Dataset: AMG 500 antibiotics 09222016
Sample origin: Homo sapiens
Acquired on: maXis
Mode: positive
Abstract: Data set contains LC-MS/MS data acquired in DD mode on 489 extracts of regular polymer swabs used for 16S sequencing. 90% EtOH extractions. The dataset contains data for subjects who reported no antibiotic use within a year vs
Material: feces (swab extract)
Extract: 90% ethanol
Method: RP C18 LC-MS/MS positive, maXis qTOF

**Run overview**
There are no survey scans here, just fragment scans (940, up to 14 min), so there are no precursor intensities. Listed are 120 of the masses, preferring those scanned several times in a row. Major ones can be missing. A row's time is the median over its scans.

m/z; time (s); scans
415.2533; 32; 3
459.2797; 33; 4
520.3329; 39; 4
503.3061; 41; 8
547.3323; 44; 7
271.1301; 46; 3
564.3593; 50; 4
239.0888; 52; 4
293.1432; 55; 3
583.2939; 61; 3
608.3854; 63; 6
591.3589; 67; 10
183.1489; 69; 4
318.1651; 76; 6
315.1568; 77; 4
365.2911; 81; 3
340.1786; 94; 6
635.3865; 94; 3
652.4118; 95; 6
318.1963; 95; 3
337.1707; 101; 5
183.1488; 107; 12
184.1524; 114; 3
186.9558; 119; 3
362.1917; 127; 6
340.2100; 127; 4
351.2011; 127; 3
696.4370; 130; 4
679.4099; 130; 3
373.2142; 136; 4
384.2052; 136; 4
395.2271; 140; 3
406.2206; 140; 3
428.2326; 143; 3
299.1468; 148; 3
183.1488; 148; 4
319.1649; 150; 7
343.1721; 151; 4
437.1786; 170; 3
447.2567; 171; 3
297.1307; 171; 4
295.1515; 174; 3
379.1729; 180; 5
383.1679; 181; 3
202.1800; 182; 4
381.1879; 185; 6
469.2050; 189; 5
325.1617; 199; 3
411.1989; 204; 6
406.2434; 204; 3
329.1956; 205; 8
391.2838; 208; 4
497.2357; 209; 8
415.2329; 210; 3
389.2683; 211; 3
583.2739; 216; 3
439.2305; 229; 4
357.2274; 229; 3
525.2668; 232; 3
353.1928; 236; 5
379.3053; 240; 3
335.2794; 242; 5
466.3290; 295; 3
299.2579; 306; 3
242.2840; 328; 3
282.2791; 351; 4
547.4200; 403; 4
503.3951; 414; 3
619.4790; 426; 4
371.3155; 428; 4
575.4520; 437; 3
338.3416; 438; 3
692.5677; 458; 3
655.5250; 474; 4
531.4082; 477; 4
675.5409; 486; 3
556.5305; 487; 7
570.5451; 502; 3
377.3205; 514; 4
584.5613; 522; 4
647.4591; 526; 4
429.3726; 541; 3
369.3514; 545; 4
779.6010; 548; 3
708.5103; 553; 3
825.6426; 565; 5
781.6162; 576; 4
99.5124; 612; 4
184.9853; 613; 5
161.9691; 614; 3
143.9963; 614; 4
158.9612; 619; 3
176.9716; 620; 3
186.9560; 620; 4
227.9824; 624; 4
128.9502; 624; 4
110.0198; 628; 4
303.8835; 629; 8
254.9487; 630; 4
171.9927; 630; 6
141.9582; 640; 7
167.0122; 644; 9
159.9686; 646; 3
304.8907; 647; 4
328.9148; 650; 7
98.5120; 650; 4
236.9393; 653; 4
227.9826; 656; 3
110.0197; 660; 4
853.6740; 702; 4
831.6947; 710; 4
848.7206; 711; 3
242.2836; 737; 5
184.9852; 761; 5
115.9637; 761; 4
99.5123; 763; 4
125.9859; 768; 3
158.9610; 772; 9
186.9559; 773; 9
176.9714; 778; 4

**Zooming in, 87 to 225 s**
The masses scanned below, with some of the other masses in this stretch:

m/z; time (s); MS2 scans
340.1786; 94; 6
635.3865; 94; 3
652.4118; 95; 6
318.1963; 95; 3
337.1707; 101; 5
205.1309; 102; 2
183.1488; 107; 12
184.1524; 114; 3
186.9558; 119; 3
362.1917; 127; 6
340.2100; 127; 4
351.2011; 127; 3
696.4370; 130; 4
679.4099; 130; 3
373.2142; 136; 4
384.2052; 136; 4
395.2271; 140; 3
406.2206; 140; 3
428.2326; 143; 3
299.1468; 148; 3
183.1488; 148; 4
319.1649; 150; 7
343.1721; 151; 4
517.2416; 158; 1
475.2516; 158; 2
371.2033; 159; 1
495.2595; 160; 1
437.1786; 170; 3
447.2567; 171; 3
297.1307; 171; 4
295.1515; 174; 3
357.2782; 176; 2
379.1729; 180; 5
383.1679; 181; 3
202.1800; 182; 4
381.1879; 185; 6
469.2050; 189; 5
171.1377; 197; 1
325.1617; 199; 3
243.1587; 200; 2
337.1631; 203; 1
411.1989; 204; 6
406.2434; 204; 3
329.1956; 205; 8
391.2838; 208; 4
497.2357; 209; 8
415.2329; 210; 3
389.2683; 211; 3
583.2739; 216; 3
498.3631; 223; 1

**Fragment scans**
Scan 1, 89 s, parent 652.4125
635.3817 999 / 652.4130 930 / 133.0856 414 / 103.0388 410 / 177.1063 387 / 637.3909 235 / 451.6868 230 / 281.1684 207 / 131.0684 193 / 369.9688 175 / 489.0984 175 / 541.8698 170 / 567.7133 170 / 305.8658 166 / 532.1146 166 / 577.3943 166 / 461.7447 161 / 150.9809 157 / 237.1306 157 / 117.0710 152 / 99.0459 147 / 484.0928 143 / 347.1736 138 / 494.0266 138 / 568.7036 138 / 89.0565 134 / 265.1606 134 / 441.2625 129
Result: [M+NH4]+ of C28H58O15; best candidate, uncertain: HO-PEG14-OH, OCCOCCOCCOCCOCCOCCOCCOCCOCCOCCOCCOCCOCCOCCO. Much of the strong signal is not assigned to this ion.

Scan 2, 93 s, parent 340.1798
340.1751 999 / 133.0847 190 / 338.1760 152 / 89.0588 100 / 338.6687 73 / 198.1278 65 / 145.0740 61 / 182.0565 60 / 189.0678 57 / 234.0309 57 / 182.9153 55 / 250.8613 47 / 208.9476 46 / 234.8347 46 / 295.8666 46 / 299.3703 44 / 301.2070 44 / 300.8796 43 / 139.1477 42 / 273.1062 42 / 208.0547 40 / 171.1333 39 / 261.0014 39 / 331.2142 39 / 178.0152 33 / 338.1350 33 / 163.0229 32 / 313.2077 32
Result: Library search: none. No confident formula.

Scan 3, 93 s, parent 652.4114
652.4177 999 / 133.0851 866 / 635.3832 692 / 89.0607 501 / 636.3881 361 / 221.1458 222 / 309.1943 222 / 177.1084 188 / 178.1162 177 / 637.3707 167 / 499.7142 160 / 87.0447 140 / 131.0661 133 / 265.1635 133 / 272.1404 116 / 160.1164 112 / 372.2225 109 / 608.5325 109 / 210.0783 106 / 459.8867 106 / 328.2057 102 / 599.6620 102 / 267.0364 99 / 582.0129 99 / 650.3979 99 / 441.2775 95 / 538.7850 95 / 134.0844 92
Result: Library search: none. No confident formula. Losses from the precursor: NH3 to 635.3832.

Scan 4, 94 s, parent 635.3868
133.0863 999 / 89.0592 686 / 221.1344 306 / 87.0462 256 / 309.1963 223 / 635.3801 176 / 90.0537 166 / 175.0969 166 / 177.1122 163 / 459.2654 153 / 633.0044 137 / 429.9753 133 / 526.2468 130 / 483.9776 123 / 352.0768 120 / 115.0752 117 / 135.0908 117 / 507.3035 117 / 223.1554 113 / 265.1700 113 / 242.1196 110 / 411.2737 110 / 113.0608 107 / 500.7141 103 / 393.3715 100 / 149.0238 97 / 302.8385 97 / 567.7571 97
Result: Appears at about the same time as scan 1, and together they fit one molecule, C28H58O15, as [M+NH4]+ there and [M+H]+ here. That would make the ion C28H59O15+.

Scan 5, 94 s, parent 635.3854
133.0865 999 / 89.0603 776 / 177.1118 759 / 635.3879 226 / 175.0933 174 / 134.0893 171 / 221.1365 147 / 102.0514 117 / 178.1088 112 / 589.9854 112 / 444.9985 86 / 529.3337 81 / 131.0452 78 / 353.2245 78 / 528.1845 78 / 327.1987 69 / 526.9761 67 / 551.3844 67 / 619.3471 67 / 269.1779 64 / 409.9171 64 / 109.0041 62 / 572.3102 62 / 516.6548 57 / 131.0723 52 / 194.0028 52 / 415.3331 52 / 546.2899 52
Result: Comes out with scan 1, and the two masses fit one molecule, C28H58O15, as [M+NH4]+ there and [M+H]+ here. [M+H]+ of C28H58O15, probably HO-PEG14-OH, OCCOCCOCCOCCOCCOCCOCCOCCOCCOCCOCCOCCOCCOCCO.
Possible structures for C28H58O15 [M+H]+ (probability): 83% HO-PEG14-OH, OCCOCCOCCOCCOCCOCCOCCOCCOCCOCCOCCOCCOCCOCCO; 4% COC(COCCO)COCC(COCC(COCC(COCC(COCC(COCCO)OC)OC)OC)OC)OC; 13% none of these
Peak assignments: 635.3879 C28H59O15+ (precursor); 327.1987 C14H31O8+ (*OCCOCCOCCOCCOCCOCCOCCO); 221.1365 C10H21O5+ (*CCOCCOCCOCCOCCO); 177.1118 C8H17O4+ (*CCOCCOCCOCCO); 133.0865 C6H13O3+ (*CCOCCOCCO); 89.0603 C4H9O2+ (*CCOCCO)

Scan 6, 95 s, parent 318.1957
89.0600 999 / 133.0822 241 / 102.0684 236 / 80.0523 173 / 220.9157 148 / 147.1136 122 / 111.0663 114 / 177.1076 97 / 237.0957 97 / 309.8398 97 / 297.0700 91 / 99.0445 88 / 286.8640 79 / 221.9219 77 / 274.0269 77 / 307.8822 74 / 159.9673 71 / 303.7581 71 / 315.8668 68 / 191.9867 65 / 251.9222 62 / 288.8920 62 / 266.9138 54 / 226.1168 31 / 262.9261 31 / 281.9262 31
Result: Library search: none. No confident formula.

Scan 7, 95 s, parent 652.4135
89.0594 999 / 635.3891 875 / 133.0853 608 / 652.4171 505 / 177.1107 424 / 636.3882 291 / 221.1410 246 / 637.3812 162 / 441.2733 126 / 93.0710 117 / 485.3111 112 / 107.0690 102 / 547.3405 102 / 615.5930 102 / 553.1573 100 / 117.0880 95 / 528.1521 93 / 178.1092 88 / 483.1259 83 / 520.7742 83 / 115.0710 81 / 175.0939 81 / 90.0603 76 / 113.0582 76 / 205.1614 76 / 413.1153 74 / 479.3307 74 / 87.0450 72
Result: Elutes with scan 5, and the two masses fit one molecule, C28H58O15, as [M+H]+ there and [M+NH4]+ here. Without that clue: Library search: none. Candidate ion formulas, none certain: C34H58N3O9+ 0.19.

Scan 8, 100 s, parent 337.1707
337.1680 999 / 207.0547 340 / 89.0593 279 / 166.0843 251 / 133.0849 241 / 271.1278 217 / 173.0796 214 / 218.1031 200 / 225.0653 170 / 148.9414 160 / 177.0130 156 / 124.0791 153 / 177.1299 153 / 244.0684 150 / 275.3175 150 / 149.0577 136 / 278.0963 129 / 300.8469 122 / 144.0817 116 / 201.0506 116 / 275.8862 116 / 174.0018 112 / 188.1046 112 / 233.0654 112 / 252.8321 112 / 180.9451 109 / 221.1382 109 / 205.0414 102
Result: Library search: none. No confident formula. Losses from the precursor: C3H9N to 278.0963.

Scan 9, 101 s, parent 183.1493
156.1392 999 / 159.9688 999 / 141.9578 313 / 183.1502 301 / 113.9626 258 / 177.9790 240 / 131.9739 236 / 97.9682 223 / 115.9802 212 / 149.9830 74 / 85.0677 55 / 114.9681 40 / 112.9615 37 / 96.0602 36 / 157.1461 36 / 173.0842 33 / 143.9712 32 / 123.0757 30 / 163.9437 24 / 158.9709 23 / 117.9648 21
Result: Reads as inorganic or metal-containing ion. A better scan would help confirm this.

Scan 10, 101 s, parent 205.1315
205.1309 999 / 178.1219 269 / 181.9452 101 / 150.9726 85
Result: Composition C10H18N2NaO+; not identified further. A better scan would help confirm this.

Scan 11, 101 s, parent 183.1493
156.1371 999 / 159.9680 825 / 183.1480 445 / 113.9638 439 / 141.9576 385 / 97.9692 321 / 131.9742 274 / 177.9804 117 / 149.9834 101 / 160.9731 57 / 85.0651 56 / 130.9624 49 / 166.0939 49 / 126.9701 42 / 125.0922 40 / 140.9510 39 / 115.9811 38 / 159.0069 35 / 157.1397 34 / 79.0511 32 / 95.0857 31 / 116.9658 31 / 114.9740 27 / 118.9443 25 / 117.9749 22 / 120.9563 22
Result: C10H19N2O+; most likely C10H18N2O as [M+H]+. No structure assigned. Much of the strong signal is not assigned to this ion.

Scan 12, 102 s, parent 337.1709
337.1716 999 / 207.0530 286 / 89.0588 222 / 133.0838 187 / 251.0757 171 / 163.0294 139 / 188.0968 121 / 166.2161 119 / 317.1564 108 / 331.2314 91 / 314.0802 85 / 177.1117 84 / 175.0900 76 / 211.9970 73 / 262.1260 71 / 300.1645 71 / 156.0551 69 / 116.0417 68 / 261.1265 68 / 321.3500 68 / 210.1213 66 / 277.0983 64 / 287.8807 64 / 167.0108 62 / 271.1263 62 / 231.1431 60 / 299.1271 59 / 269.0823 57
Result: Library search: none. No confident formula.

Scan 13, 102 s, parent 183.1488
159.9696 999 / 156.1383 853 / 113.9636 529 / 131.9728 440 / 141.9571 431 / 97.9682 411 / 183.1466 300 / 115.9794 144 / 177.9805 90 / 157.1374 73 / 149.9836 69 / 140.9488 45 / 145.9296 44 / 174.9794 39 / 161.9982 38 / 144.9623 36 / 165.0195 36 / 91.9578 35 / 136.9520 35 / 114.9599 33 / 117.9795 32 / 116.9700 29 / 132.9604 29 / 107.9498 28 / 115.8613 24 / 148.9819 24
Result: C10H19N2O+; most likely C10H18N2O as [M+H]+. No structure assigned. Much of the strong signal is not assigned to this ion.

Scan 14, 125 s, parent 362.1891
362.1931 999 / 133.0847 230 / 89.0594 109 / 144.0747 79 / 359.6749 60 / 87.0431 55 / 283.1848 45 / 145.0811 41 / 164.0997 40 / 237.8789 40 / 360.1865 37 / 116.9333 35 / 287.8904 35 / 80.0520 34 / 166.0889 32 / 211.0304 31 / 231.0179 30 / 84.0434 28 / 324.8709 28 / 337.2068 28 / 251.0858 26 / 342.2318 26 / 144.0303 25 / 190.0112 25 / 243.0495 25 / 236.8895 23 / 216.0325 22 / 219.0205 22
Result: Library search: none. No confident formula.

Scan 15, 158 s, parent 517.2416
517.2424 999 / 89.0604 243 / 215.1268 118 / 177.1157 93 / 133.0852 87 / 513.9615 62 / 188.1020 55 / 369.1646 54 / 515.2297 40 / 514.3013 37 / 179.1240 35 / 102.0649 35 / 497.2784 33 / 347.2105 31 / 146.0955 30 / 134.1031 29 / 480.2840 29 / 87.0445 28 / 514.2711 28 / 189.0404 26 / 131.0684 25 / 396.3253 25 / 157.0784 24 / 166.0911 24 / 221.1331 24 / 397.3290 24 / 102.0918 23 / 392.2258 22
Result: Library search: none. No confident formula.

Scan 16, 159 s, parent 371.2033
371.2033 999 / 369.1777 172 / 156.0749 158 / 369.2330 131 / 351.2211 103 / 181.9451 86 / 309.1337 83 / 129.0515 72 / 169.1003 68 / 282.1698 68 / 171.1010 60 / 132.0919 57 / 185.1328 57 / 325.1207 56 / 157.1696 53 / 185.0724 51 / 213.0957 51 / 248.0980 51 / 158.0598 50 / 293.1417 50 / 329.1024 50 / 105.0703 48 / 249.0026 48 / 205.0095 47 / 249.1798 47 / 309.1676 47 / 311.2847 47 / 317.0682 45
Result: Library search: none. No confident formula.

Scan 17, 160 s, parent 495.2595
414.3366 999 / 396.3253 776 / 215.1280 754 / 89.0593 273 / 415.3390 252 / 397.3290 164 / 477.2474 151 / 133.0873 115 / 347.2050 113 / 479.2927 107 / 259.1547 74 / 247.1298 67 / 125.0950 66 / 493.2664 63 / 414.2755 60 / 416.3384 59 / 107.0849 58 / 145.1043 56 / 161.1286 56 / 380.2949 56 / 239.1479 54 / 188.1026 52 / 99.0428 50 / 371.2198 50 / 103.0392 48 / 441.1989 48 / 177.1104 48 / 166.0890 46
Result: Tentative composition C26H39O9+. A better scan would help confirm this. Much of the strong signal is not assigned to this ion.

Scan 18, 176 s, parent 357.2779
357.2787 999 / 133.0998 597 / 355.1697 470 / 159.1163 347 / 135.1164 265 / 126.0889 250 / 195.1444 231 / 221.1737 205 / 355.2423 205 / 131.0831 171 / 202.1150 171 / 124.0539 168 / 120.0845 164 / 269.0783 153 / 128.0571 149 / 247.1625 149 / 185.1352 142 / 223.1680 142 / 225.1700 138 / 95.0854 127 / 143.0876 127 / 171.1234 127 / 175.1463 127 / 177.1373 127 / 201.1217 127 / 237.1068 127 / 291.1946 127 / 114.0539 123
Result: Tentative composition C24H37O2+. Much of the strong signal is not assigned to this ion.

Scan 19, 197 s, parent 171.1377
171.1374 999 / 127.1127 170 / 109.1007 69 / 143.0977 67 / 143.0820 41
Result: Tentative composition C10H19O2+. May be an in-source fragment.

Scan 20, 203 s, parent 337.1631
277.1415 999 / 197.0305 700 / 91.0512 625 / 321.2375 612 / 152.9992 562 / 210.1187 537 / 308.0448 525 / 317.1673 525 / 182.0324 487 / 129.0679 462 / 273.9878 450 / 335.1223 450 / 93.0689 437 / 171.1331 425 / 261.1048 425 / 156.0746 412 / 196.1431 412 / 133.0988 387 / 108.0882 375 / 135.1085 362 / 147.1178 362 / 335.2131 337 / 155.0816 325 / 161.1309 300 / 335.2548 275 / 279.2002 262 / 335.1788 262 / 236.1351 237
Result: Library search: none. No confident formula. Losses from the precursor: C2H4O2 to 277.1415, C2H8NO4P to 196.1431, C6H8O6 to 161.1309.

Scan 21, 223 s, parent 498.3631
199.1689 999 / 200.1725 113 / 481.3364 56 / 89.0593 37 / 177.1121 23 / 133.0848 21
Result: [M+NH4]+ of C24H48O9, probably CCCCCCCCCC(=O)OCCOCCOCCOCCOCCOCCOCCO. Class: Fatty Acyls.
Possible structures for C24H48O9 [M+NH4]+ (probability): 72% CCCCCCCCCC(=O)OCCOCCOCCOCCOCCOCCOCCO; 28% none of these
Peak assignments: 481.3364 C24H49O9+ (loss of NH3); 199.1689 C12H23O2+ (*CCOC(=O)CCCCCCCCC)

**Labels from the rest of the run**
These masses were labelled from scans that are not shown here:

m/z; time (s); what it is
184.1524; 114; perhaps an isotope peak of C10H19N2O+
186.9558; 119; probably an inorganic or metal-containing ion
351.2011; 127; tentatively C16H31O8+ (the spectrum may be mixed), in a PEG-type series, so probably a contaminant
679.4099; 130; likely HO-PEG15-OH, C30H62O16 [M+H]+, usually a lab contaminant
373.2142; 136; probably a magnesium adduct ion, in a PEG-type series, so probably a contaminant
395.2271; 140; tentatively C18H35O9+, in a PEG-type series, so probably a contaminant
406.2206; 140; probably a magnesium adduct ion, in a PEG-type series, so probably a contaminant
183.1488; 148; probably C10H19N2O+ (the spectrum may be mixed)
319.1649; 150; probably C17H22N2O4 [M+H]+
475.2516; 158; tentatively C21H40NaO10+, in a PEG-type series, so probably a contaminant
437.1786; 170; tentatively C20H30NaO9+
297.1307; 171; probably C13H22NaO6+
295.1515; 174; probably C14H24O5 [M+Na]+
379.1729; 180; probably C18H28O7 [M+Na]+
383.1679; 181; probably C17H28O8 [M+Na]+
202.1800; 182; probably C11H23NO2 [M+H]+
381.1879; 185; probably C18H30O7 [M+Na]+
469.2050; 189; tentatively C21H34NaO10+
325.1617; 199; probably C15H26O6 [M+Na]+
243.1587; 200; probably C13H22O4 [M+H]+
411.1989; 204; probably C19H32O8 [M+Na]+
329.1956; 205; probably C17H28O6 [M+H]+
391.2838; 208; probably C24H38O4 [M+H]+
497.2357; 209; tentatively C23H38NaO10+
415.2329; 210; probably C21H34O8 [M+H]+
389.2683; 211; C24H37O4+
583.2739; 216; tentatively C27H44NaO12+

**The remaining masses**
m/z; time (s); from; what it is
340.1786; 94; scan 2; unknown
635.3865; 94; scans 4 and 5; likely HO-PEG14-OH, C28H58O15 [M+H]+, usually a lab contaminant
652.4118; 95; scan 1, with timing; probably [M+NH4]+ of the molecule that gives 635.3865 (likely HO-PEG14-OH), usually a lab contaminant
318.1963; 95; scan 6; unknown
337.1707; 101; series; probably an ethoxylated polymer, one of a series with steps of C2H4O
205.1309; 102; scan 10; probably C10H18N2NaO+
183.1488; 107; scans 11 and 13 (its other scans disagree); probably C10H18N2O [M+H]+ (the spectrum may be mixed)
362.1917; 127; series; probably an ethoxylated polymer, one of a series with steps of C2H4O
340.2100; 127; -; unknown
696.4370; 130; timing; probably [M+NH4]+ of the molecule that gives 679.4099 (likely HO-PEG15-OH), usually a lab contaminant
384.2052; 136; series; probably an ethoxylated polymer, one of a series with steps of C2H4O
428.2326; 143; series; probably an ethoxylated polymer, one of a series with steps of C2H4O
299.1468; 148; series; probably an ethoxylated polymer, one of a series with steps of C2H4O
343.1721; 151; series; probably an ethoxylated polymer, one of a series with steps of C2H4O
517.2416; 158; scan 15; unknown
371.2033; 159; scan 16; unknown
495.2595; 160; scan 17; tentatively C26H39O9+ (the spectrum may be mixed)
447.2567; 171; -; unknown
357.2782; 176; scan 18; tentatively C24H37O2+ (the spectrum may be mixed)
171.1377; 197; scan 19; tentatively C10H19O2+
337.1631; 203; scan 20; unknown
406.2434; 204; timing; probably [M+NH4]+ of the molecule that gives 411.1989 (C19H32O8)
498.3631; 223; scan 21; likely CCCCCCCCCC(=O)OCCOCCOCCOCCOCCOCCOCCO, C24H48O9 [M+NH4]+, usually a lab contaminant

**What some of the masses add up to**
- At 94 s, 2 masses probably come from one molecule, likely HO-PEG14-OH (C28H58O15), usually a lab contaminant: 635.3865 [M+H]+ and 652.4118 [M+NH4]+.
- At 130 s, 2 masses probably come from one molecule, likely HO-PEG15-OH (C30H62O16), usually a lab contaminant: 679.4099 [M+H]+ and 696.4370 [M+NH4]+.
- At 204 s, 2 masses probably come from one molecule, C19H32O8: 411.1989 [M+Na]+ and 406.2434 [M+NH4]+.